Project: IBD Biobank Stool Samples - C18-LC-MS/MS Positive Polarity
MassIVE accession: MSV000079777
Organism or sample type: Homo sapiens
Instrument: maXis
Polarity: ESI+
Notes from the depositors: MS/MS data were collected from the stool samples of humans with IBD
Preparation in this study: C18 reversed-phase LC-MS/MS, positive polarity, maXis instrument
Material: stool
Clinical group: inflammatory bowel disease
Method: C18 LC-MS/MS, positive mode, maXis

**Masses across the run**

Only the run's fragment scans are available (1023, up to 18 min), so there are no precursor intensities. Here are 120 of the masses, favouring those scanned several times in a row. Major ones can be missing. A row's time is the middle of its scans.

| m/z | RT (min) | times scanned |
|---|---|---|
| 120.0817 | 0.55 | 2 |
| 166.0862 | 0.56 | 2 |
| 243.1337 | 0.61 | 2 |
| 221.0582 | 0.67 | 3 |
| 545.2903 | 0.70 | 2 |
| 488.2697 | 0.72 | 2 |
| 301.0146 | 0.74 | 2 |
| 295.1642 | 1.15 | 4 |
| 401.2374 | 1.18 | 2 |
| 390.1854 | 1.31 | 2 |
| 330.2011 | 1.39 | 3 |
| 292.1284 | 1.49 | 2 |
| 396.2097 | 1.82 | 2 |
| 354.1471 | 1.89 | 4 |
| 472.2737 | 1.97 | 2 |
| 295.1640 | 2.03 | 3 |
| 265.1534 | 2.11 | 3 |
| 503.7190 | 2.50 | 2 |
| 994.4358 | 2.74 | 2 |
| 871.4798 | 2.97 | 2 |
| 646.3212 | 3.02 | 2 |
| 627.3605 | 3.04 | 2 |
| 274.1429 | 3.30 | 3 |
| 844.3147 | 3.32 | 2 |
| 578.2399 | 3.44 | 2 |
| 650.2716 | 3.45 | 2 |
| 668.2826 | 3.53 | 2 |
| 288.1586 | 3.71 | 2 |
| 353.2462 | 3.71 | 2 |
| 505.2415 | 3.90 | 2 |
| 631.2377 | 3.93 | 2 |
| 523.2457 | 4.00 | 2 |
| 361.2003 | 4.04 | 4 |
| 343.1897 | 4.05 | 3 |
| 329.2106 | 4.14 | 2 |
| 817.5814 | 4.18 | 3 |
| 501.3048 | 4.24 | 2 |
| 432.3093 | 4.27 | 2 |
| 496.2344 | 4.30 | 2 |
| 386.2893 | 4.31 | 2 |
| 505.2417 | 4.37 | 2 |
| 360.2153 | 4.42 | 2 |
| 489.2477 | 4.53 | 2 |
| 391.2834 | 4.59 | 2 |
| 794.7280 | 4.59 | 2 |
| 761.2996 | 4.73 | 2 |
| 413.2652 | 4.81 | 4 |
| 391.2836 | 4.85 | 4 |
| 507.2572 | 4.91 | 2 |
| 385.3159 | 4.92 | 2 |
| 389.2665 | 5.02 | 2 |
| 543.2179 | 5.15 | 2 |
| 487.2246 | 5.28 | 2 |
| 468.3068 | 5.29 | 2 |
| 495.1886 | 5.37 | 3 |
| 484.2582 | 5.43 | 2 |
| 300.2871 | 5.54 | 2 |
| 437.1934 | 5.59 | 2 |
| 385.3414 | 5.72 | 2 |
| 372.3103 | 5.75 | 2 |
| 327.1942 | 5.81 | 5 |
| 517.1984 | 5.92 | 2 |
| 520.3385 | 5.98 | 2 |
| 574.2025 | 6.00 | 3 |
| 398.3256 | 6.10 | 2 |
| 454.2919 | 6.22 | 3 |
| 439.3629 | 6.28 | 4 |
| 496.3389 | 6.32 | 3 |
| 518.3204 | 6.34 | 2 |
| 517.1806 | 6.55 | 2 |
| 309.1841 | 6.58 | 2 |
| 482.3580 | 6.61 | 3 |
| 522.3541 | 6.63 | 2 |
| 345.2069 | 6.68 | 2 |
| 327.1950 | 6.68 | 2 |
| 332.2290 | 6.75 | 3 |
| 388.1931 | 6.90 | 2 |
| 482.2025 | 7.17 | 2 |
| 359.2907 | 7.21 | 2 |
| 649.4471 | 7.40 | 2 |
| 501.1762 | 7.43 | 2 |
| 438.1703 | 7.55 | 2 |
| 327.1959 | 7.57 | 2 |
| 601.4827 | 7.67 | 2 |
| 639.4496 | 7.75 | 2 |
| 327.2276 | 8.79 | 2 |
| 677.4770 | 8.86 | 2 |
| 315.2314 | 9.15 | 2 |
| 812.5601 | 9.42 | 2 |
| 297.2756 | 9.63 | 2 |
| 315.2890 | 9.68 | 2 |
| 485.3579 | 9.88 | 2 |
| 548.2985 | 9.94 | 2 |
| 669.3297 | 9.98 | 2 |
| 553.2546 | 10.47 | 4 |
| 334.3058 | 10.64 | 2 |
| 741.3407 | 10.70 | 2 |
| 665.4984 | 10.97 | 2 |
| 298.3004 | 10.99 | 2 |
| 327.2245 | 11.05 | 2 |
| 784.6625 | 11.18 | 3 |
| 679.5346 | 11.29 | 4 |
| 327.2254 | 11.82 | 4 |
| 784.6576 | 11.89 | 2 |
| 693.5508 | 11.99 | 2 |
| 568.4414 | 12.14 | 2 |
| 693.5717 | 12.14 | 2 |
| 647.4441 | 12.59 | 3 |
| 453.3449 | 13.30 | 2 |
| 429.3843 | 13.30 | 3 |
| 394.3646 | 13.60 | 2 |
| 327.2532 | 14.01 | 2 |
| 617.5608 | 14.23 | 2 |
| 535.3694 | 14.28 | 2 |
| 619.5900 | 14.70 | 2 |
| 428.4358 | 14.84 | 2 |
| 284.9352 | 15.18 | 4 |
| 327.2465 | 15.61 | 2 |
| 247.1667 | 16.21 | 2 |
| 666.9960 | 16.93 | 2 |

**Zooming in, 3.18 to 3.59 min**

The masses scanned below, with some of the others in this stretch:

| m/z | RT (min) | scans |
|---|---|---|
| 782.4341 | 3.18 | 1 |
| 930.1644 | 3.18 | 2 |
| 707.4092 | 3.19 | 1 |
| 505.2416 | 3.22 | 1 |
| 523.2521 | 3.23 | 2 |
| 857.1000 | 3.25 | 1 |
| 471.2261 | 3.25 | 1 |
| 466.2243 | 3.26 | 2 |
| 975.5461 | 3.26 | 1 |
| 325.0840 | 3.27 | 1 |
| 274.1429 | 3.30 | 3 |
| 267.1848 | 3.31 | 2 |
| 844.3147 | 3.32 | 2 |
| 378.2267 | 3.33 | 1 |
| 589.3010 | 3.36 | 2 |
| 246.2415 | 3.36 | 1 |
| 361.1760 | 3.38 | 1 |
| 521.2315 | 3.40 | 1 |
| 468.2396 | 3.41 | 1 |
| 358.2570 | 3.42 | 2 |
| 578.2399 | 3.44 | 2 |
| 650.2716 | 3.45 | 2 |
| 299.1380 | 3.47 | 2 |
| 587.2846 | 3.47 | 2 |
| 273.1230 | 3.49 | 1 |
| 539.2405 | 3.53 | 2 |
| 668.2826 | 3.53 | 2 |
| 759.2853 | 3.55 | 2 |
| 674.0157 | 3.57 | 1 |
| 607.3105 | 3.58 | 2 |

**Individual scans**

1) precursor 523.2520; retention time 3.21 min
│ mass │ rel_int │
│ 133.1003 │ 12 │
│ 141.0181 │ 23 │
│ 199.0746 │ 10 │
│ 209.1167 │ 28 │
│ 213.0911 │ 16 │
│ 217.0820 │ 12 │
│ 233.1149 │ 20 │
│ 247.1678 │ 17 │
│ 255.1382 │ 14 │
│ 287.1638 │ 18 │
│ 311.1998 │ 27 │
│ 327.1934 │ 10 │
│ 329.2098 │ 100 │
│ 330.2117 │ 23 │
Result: Ion formula probably C27H39O10+. Confidence 0.85.
Fragment ions:
  133.1003 = C10H13+
  141.0181 = C6H5O4+
  199.0746 = C13H11O2+
  209.1167 = C12H17O3+
  213.0911 = C14H13O2+
  233.1149 = C14H17O3+
  247.1678 = C16H23O2+
  255.1382 = C17H19O2+
  287.1638 = C18H23O3+
  311.1998 = C21H27O2+
  327.1934 = C21H27O3+ (C6H12O7 lost)
  329.2098 = C21H29O3+ (C6H10O7 lost)

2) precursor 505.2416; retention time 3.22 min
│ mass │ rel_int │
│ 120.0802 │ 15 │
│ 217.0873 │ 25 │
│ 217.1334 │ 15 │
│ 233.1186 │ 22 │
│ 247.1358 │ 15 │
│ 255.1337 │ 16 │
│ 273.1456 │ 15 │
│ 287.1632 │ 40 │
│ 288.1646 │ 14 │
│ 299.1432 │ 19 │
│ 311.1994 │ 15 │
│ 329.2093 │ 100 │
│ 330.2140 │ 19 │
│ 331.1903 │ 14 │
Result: Mass differences fit C6H8O6 to 329.2093. Low-mass fragments fit 120.0802 C8H10N+. Formula: undetermined. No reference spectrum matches.

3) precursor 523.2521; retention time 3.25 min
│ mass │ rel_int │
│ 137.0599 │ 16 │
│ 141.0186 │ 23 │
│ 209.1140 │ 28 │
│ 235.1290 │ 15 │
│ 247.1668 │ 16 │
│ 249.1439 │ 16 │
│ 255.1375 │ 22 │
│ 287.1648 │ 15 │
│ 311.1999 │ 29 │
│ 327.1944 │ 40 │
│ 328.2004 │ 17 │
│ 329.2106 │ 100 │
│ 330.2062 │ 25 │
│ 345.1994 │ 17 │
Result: Ion formula probably C27H39O10+. Confidence 0.73.
Fragment ions:
  137.0599 = C8H9O2+
  141.0186 = C6H5O4+
  247.1668 = C16H23O2+
  255.1375 = C17H19O2+
  287.1648 = C18H23O3+
  311.1999 = C21H27O2+
  327.1944 = C21H27O3+ (C6H12O7 lost)
  329.2106 = C21H29O3+ (C6H10O7 lost)

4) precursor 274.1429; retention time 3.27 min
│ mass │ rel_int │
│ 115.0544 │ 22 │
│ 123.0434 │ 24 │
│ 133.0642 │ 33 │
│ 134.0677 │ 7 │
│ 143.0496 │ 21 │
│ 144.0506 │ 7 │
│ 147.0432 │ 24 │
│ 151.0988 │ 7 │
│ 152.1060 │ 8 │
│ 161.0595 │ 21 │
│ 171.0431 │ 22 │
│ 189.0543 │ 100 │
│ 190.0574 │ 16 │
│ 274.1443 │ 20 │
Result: Ion formula C16H20NO3+; adduct and structure open. Confidence 1.00.
Fragment ions:
  115.0544 = C9H7+ (C7H13NO3 lost)
  123.0434 = C7H7O2+ (C9H13NO lost)
  133.0642 = C9H9O+ (C7H11NO2 lost)
  147.0432 = C9H7O2+ (C7H13NO lost)
  152.1060 = C9H14NO+ (C7H6O2 lost)
  161.0595 = C10H9O2+ (C6H11NO lost)
  171.0431 = C11H7O2+ (C5H13NO lost)
  189.0543 = C11H9O3+ (C5H11N lost)
  274.1443 = C16H20NO3+ precursor

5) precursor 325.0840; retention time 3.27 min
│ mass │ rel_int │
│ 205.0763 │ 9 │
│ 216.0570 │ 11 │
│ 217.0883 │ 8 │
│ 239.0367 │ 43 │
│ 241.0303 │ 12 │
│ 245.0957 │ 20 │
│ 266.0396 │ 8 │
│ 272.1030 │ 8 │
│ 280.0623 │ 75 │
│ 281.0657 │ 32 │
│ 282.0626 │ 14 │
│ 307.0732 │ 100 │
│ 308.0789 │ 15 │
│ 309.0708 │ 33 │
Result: Ion C17H14ClN4O+, likely [M+H]+ of C17H13ClN4O; structure open. Confidence 0.97.
Fragment ions:
  216.0570 = C13H11ClN+ (C4H3N3O lost)
  239.0367 = C14H8ClN2+ (C3H6N2O lost)
  280.0623 = C16H11ClN3+ (CH3NO lost)
  307.0732 = C17H12ClN4+ (H2O lost)
Possible structures for C17H13ClN4O [M+H]+ (probability):
  4-Hydroxyalprazolam, Cc1nnc2n1-c1ccc(Cl)cc1C(c1ccccc1)=NC2O, p=28%
  alpha-Hydroxyalprazolam, OCc1nnc2n1-c1ccc(Cl)cc1C(c1ccccc1)=NC2, p=4%
  Cc1nnc2n1-c1ccccc1C(c1ccccc1Cl)=NC2O (in silico), p=4%
  not listed, p=64%

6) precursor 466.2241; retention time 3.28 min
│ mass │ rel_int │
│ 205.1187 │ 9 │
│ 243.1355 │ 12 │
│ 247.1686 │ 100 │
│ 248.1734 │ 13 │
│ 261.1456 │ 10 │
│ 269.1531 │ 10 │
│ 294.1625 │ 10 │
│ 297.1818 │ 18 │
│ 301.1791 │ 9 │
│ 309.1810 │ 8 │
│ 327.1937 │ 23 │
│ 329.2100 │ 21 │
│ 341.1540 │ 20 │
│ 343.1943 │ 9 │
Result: Formula candidates: C27H33ClN3O2+ 0.36. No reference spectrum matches.

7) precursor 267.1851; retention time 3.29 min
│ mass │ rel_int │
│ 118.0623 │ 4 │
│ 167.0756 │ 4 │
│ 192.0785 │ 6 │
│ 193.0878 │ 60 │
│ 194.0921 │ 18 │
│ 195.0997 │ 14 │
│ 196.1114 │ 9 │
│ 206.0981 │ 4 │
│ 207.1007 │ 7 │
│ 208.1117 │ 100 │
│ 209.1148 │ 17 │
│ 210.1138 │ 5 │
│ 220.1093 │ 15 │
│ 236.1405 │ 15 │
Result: [M+H]+ of C18H22N2; best candidate, uncertain: desipramine, CNCCCN1c2ccccc2CCc2ccccc21. Confidence 0.65.
Fragment ions:
  193.0878 = C14H11N+•
  196.1114 = C14H14N+ (C4H9N lost)
  208.1117 = C15H14N+ (C3H9N lost)
  236.1405 = C17H18N+ (CH5N lost)
Possible structures for C18H22N2 [M+H]+ (probability):
  desipramine, CNCCCN1c2ccccc2CCc2ccccc21, p=65%
  3-(3,6-dimethylcarbazol-9-yl)-N-methylpropan-1-amine, CNCCCn1c2ccc(C)cc2c2cc(C)ccc21, p=3%
  not listed, p=32%

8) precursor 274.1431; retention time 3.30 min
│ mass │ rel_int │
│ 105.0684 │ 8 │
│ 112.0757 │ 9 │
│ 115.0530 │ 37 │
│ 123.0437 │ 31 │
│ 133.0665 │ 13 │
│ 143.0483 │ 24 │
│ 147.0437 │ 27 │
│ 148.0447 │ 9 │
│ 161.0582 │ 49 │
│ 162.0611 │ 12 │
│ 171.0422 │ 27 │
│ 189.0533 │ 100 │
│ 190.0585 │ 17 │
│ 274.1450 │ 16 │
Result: Ion formula C16H20NO3+; adduct and structure open. Confidence 1.00.
Fragment ions:
  105.0684 = C8H9+ (C8H11NO3 lost)
  112.0757 = C6H10NO+ (C10H10O2 lost)
  115.0530 = C9H7+ (C7H13NO3 lost)
  123.0437 = C7H7O2+ (C9H13NO lost)
  143.0483 = C10H7O+ (C6H13NO2 lost)
  147.0437 = C9H7O2+ (C7H13NO lost)
  161.0582 = C10H9O2+ (C6H11NO lost)
  171.0422 = C11H7O2+ (C5H13NO lost)
  189.0533 = C11H9O3+ (C5H11N lost)
  274.1450 = C16H20NO3+ precursor

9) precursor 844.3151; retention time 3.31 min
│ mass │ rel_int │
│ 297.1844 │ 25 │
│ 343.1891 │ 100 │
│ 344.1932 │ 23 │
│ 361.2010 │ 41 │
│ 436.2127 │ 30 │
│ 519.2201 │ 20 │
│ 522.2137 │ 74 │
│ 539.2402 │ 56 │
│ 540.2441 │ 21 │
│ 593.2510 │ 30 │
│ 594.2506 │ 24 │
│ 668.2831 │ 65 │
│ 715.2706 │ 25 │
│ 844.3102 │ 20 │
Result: Mass differences fit C5H7NO3 to 715.2706, C6H8O6 to 668.2831. Formula: undetermined. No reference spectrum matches.

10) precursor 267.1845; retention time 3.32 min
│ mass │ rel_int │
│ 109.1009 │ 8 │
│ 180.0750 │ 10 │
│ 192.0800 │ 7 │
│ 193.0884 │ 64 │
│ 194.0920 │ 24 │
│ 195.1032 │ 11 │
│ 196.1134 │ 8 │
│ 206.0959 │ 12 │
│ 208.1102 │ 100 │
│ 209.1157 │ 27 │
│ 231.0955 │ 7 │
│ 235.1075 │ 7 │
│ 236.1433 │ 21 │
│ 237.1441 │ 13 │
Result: Mass differences fit C3H9N to 208.1102. Formula candidates: C18H23N2+ 0.70. Top candidate: [M+H]+ of C18H22N2. Assuming C18H23N2+: fragment formulas: 236.1433 C17H18N+, 208.1102 C15H14N+, 109.1009 C8H13+. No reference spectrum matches.

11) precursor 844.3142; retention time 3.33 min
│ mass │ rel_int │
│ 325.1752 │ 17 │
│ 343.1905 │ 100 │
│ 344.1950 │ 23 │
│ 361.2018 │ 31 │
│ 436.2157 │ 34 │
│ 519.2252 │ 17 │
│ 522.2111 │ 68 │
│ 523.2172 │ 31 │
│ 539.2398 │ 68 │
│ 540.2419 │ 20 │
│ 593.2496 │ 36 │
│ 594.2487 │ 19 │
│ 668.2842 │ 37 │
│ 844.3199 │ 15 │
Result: Mass differences fit C6H8O6 to 668.2842. Formula: undetermined. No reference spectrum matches.

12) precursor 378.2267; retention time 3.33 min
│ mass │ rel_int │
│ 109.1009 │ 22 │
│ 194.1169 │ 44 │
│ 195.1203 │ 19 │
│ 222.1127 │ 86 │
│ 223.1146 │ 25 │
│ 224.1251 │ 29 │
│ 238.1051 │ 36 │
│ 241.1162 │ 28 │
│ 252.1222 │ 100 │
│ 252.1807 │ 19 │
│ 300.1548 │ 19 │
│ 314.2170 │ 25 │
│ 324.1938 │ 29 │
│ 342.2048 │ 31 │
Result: Ion C21H32NO5+, likely [M+H]+ of C21H31NO5; structure open. Confidence 0.79.
Fragment ions:
  109.1009 = C8H13+
  194.1169 = C11H16NO2+ (C10H16O3 lost)
  222.1127 = C12H16NO3+ (C9H16O2 lost)
  238.1051 = C12H16NO4+ (C9H16O lost)
  252.1222 = C13H18NO4+ (C8H14O lost)
  252.1807 = C11H26NO5+ (C10H6 lost)
  324.1938 = C21H26NO2+ (3 H2O lost)
  342.2048 = C21H28NO3+ (2 H2O lost)

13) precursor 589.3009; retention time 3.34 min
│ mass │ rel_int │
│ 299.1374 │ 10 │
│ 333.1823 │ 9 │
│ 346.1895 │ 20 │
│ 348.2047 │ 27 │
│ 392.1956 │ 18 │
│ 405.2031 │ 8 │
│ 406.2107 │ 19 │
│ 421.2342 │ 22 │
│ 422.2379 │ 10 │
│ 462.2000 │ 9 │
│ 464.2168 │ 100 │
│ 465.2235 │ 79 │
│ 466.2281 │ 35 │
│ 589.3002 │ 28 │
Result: Ion C33H41N4O6+, likely [M+H]+ of C33H40N4O6; structure open. Confidence 0.87. Class: Tetrapyrroles and derivatives.
Fragment ions:
  299.1374 = C17H19N2O3+
  333.1823 = C23H25O2+
  346.1895 = C22H24N3O+
  348.2047 = C22H26N3O+
  392.1956 = C23H26N3O3+ (C10H15NO3 lost)
  405.2031 = C26H29O4+ (C7H12N4O2 lost)
  406.2107 = C24H28N3O3+ (C9H13NO3 lost)
  462.2000 = C26H28N3O5+ (C7H13NO lost)
  465.2235 = C28H33O6+ (C5H8N4 lost)
  589.3002 = C33H41N4O6+ precursor
Possible structures for C33H40N4O6 [M+H]+ (probability):
  CC=C1C(=CC2=NC(=Cc3[nH]c(CC4NC(=O)C(CC)=C4C)c(C)c3CCC(=O)O)C(CCC(=O)O)=C2C)NC(=O)C1C (in silico), p=13%
  not listed, p=87%

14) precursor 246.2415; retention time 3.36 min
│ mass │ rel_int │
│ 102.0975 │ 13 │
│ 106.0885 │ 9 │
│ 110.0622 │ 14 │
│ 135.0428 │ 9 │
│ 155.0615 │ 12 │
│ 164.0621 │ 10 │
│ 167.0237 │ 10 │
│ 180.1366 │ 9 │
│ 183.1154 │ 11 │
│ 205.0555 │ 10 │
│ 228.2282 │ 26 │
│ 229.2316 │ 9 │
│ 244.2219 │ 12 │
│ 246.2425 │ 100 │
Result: Ion formula probably C14H32NO2+.

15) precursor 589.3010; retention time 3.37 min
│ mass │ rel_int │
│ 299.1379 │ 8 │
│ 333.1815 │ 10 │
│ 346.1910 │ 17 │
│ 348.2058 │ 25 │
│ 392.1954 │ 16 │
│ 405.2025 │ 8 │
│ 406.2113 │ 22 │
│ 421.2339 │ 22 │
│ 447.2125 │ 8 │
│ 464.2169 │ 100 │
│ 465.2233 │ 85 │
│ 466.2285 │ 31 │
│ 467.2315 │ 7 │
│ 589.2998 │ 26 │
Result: Ion C33H41N4O6+, likely [M+H]+ of C33H40N4O6; structure open. Confidence 0.87. Class: Tetrapyrroles and derivatives.
Fragment ions:
  299.1379 = C17H19N2O3+
  346.1910 = C22H24N3O+
  348.2058 = C22H26N3O+
  392.1954 = C23H26N3O3+ (C10H15NO3 lost)
  447.2125 = C28H31O5+ (C5H10N4O lost)
  465.2233 = C28H33O6+ (C5H8N4 lost)
  589.2998 = C33H41N4O6+ precursor
Possible structures for C33H40N4O6 [M+H]+ (probability):
  CC=C1C(=CC2=NC(=Cc3[nH]c(CC4NC(=O)C(CC)=C4C)c(C)c3CCC(=O)O)C(CCC(=O)O)=C2C)NC(=O)C1C (in silico), p=13%
  not listed, p=87%

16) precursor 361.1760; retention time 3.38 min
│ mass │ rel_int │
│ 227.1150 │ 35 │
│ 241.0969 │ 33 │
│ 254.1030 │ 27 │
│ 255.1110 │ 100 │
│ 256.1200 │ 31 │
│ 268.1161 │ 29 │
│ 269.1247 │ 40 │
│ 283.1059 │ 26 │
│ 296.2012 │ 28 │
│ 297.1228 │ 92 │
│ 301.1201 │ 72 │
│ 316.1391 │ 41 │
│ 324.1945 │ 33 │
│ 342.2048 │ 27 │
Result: Ion C19H25N2O5+, likely [M+H]+ of C19H24N2O5; structure open. This scan alone may not settle the call. Confidence 0.70.
Fragment ions:
  227.1150 = C14H15N2O+ (C5H10O4 lost)
  241.0969 = C14H13N2O2+ (C5H12O3 lost)
  254.1030 = C15H14N2O2+•
  255.1110 = C15H15N2O2+ (C4H10O3 lost)
  256.1200 = C15H16N2O2+•
  268.1161 = C13H18NO5+ (C6H7N lost)
  269.1247 = C13H19NO5+•
  283.1059 = C16H15N2O3+
  297.1228 = C17H17N2O3+
  316.1391 = C17H20N2O4+•

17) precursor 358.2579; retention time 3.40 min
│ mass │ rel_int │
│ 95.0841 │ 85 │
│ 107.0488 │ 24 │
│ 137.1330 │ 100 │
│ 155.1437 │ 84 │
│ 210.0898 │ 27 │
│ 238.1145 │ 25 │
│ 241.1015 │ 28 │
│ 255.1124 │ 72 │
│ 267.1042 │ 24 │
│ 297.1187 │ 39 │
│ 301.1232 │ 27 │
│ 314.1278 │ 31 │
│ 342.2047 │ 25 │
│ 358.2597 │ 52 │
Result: Ion formula probably C19H36NO5+. Much of the strong signal is not assigned to this ion.

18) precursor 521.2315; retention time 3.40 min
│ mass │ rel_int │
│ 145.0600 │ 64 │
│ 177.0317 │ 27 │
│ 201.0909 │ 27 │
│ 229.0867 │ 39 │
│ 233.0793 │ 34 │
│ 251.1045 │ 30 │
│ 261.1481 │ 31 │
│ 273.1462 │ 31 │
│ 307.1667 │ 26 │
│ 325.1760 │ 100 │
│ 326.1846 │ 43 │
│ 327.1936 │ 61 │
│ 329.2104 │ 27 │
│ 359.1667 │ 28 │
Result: Formula: undetermined. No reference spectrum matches.

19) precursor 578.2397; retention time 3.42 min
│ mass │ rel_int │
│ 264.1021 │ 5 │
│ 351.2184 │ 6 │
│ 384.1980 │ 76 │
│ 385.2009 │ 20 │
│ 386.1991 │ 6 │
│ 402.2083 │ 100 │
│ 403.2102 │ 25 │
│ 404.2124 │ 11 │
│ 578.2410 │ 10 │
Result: Mass differences fit C6H8O6 to 402.2083. Formula candidates: C29H40NO9S+ 0.19. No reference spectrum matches.

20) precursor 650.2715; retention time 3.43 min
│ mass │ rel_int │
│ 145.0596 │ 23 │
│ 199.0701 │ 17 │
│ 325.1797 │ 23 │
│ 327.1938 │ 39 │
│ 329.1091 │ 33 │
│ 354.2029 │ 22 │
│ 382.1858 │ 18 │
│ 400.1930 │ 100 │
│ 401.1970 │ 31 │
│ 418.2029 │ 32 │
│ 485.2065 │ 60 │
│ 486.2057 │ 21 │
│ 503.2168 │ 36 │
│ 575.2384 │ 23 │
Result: Mass differences fit C2H5NO2 to 575.2384. Low-mass fragments fit 145.0596 C5H9N2O3+. Formula: undetermined. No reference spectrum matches.

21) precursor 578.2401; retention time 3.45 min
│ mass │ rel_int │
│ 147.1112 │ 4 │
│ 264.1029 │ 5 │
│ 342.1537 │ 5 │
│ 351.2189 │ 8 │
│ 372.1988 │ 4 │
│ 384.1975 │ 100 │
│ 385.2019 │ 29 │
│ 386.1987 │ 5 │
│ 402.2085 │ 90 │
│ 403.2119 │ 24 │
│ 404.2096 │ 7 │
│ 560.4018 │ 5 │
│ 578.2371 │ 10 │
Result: Mass differences fit C6H8O6 to 402.2085. Formula candidates: C29H40NO9S+ 0.24. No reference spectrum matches.

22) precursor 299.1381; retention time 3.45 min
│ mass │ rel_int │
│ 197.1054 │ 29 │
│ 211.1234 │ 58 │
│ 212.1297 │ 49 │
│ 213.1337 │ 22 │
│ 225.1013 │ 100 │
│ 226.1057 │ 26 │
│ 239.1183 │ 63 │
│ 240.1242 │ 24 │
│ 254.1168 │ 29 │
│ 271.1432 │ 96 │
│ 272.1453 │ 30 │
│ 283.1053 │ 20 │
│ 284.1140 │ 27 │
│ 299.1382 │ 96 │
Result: Ion formula C17H19N2O3+; adduct and structure open. Confidence 0.99.
Fragment ions:
  197.1054 = C13H13N2+ (C4H6O3 lost)
  211.1234 = C14H15N2+ (C3H4O3 lost)
  212.1297 = C14H16N2+•
  225.1013 = C14H13N2O+ (C3H6O2 lost)
  239.1183 = C15H15N2O+ (C2H4O2 lost)
  254.1168 = C16H16NO2+ (CH3NO lost)
  271.1432 = C16H19N2O2+ (CO lost)
  283.1053 = C16H15N2O3+ (CH4 lost)
  284.1140 = C16H16N2O3+•
  299.1382 = C17H19N2O3+ precursor

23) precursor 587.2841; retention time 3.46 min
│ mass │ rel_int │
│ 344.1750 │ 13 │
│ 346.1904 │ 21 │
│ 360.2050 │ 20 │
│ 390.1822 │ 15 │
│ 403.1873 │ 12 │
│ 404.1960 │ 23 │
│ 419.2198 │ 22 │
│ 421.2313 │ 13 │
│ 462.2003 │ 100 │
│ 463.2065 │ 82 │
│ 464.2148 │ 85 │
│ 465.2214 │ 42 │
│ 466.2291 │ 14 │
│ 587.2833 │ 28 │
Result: Ion C33H39N4O6+, likely [M+H]+ of C33H38N4O6; structure open. Confidence 0.96. Class: Tetrapyrroles and derivatives.
Fragment ions:
  344.1750 = C22H22N3O+
  346.1904 = C22H24N3O+
  360.2050 = C23H26N3O+
  390.1822 = C28H24NO+ (C5H15N3O5 lost)
  403.1873 = C26H27O4+ (C7H12N4O2 lost)
  421.2313 = C22H33N2O6+ (C11H6N2 lost)
  463.2065 = C28H31O6+ (C5H8N4 lost)
  464.2148 = C26H30N3O5+ (C7H9NO lost)
  465.2214 = C28H33O6+ (C5H6N4 lost)
  466.2291 = C26H32N3O5+ (C7H7NO lost)
  587.2833 = C33H39N4O6+ precursor

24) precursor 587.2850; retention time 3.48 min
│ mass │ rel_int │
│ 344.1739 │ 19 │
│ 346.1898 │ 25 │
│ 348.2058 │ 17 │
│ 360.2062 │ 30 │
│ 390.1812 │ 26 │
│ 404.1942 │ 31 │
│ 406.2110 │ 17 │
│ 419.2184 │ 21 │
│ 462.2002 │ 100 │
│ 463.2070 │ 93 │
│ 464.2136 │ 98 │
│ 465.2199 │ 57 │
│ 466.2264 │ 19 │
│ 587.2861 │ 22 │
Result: Ion C33H39N4O6+, likely [M+H]+ of C33H38N4O6; structure open. Confidence 0.96. Class: Tetrapyrroles and derivatives.
Fragment ions:
  344.1739 = C22H22N3O+
  346.1898 = C22H24N3O+
  348.2058 = C22H26N3O+
  360.2062 = C23H26N3O+
  404.1942 = C24H26N3O3+ (C9H13NO3 lost)
  406.2110 = C24H28N3O3+ (C9H11NO3 lost)
  462.2002 = C26H28N3O5+ (C7H11NO lost)
  463.2070 = C28H31O6+ (C5H8N4 lost)
  464.2136 = C26H30N3O5+ (C7H9NO lost)
  465.2199 = C26H31N3O5+•
  587.2861 = C33H39N4O6+ precursor

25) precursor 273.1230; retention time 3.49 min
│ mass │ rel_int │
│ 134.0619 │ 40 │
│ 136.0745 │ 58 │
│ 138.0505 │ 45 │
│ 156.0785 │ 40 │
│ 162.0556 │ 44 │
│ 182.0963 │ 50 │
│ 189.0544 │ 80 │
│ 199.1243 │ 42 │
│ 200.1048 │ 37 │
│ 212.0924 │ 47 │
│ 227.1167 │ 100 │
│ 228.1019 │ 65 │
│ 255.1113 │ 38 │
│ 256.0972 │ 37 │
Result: Ion C15H17N2O3+, likely [M+H]+ of C15H16N2O3; structure open. Confidence 0.88.
Fragment ions:
  136.0745 = C8H10NO+ (C7H7NO2 lost)
  182.0963 = C13H12N+ (C2H5NO3 lost)
  189.0544 = C11H9O3+ (C4H8N2 lost)
  200.1048 = C13H14NO+ (C2H3NO2 lost)
  212.0924 = C13H12N2O+•
  227.1167 = C14H15N2O+ (CH2O2 lost)
  228.1019 = C14H14NO2+ (CH3NO lost)
  255.1113 = C15H15N2O2+ (H2O lost)
  256.0972 = C15H14NO3+ (NH3 lost)
Possible structures for C15H16N2O3 [M+H]+ (probability):
  CC1=C(N2CC2)C(=O)c2c(C)c3n(c2C1=O)CCC3O, p=6%
  3,6-diamino-9,9-dimethylxanthene-2,7-diol, CC1(C)c2cc(O)c(N)cc2Oc2cc(N)c(O)cc21, p=4%
  not listed, p=90%

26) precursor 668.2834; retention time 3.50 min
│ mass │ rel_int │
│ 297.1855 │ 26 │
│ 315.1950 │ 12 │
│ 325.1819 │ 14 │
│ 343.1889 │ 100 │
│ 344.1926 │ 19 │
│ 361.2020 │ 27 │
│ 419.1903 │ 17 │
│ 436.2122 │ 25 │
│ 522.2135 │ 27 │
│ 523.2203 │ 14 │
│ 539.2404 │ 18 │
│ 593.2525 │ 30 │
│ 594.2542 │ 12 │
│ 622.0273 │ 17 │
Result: Mass differences fit C2H5NO2 to 593.2525, C5H7NO3 to 539.2404. Formula: undetermined. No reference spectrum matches.

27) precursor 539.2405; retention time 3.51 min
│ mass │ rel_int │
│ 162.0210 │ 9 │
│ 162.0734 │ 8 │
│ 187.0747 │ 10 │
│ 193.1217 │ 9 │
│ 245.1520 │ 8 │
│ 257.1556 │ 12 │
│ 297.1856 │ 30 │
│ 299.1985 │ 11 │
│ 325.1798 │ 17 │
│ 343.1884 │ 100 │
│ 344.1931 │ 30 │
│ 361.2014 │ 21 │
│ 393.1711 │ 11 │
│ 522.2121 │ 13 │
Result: Ion formula C26H39N2O8S+; adduct and structure open. Confidence 0.91.
Fragment ions:
  162.0210 = C5H8NO3S+
  187.0747 = C12H11O2+
  193.1217 = C12H17O2+
  245.1520 = C16H21O2+
  257.1556 = C14H25O2S+
  297.1856 = C17H29O2S+
  299.1985 = C20H27O2+
  393.1711 = C21H29O5S+ (C5H10N2O3 lost)
  522.2121 = C26H36NO8S+ (NH3 lost)

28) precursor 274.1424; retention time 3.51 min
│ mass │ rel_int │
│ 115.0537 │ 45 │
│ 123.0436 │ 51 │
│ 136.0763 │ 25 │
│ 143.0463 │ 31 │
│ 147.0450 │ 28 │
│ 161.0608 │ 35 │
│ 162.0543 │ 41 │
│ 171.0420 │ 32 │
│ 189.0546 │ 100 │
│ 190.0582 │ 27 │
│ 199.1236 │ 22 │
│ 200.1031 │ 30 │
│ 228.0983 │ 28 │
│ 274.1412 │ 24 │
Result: Ion C16H20NO3+, likely [M+H]+ of C16H19NO3; structure open. Confidence 0.77.
Fragment ions:
  115.0537 = C9H7+ (C7H13NO3 lost)
  123.0436 = C7H7O2+ (C9H13NO lost)
  162.0543 = C9H8NO2+ (C7H12O lost)
  171.0420 = C11H7O2+ (C5H13NO lost)
  189.0546 = C11H9O3+ (C5H11N lost)
  274.1412 = C16H20NO3+ precursor
Possible structures for C16H19NO3 [M+H]+ (probability):
  O=C(C=CC=Cc1ccc(O)c(O)c1)N1CCCCC1, p=21%
  not listed, p=79%

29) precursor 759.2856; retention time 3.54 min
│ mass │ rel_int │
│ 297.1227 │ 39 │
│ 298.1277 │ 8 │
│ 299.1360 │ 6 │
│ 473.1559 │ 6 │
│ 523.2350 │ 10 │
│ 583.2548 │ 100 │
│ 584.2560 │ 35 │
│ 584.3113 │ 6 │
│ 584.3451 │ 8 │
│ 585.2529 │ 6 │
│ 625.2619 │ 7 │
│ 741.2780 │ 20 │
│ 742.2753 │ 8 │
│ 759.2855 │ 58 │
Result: Ion C39H43N4O12+, likely [M+H]+ of C39H42N4O12; structure open. Confidence 0.75. Class: Tetrapyrroles and derivatives.
Fragment ions:
  297.1227 = C17H17N2O3+
  299.1360 = C17H19N2O3+
  741.2780 = C39H41N4O11+ (H2O lost)
  759.2855 = C39H43N4O12+ precursor

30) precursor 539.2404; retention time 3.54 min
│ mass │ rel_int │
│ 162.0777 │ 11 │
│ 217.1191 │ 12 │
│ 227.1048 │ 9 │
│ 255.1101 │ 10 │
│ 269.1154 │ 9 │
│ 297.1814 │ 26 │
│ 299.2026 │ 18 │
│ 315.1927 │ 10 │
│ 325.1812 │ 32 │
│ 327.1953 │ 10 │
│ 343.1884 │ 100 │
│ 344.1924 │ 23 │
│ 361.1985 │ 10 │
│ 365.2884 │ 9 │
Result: Ion formula probably C26H39N2O8S+. This scan alone may not settle the call. Confidence 0.89.
Fragment ions:
  162.0777 = C9H10N2O+•
  255.1101 = C15H15N2O2+
  299.2026 = C17H31O2S+
  315.1927 = C20H27O3+
  325.1812 = C18H29O3S+

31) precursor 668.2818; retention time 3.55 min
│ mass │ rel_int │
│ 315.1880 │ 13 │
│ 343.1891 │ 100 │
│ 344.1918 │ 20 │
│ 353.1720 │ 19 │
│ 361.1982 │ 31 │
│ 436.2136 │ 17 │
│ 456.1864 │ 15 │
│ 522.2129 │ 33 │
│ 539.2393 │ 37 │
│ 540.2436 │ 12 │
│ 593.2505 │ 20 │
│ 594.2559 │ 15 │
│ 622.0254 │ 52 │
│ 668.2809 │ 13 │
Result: Mass differences fit C2H5NO2 to 593.2505, C5H7NO3 to 539.2393. Formula: undetermined. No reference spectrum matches.

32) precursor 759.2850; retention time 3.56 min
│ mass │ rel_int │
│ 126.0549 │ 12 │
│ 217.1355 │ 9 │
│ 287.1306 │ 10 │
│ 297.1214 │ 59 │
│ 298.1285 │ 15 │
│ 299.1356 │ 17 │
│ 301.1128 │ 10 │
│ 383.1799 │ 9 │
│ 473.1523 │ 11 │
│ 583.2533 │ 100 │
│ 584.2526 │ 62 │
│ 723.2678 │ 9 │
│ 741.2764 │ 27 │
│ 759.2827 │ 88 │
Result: Ion C39H43N4O12+, likely [M+H]+ of C39H42N4O12; structure open. Confidence 0.75. Class: Tetrapyrroles and derivatives.
Fragment ions:
  126.0549 = C6H8NO2+
  297.1214 = C17H17N2O3+
  298.1285 = C14H20NO6+
  583.2533 = C33H35N4O6+ (C6H8O6 lost)
  741.2764 = C39H41N4O11+ (H2O lost)
  759.2827 = C39H43N4O12+ precursor

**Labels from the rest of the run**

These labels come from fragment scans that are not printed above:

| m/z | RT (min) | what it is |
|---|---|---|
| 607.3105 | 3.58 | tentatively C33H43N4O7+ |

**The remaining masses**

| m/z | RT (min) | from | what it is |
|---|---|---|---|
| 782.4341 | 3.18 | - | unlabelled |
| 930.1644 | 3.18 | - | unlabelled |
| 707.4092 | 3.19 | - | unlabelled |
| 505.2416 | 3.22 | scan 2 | unlabelled |
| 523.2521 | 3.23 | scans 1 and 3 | tentatively C27H39O10+ |
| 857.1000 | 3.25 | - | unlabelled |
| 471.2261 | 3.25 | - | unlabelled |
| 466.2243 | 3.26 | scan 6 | unlabelled |
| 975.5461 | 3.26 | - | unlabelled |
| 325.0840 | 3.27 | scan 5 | probably C17H13ClN4O [M+H]+ |
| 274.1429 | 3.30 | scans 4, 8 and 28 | probably C16H19NO3 [M+H]+ |
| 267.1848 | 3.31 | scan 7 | tentatively desipramine, C18H22N2 [M+H]+ |
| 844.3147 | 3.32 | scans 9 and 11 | unlabelled |
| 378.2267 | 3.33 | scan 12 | probably C21H31NO5 [M+H]+ |
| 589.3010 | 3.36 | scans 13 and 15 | probably C33H40N4O6 [M+H]+ |
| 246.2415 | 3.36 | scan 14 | tentatively C14H32NO2+ |
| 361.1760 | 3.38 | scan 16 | probably C19H24N2O5 [M+H]+ |
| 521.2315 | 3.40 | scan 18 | unlabelled |
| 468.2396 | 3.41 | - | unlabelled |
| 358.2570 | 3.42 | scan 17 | tentatively C19H36NO5+ (the spectrum may be mixed) |
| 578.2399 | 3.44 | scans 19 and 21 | unlabelled |
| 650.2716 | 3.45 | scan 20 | unlabelled |
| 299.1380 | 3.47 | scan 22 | C17H19N2O3+ |
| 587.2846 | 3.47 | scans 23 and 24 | probably C33H38N4O6 [M+H]+ |
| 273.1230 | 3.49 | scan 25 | probably C15H16N2O3 [M+H]+ |
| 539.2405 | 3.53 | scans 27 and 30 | C26H39N2O8S+ |
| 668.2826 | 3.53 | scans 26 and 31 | unlabelled |
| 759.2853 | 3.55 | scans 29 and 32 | probably C39H42N4O12 [M+H]+ |
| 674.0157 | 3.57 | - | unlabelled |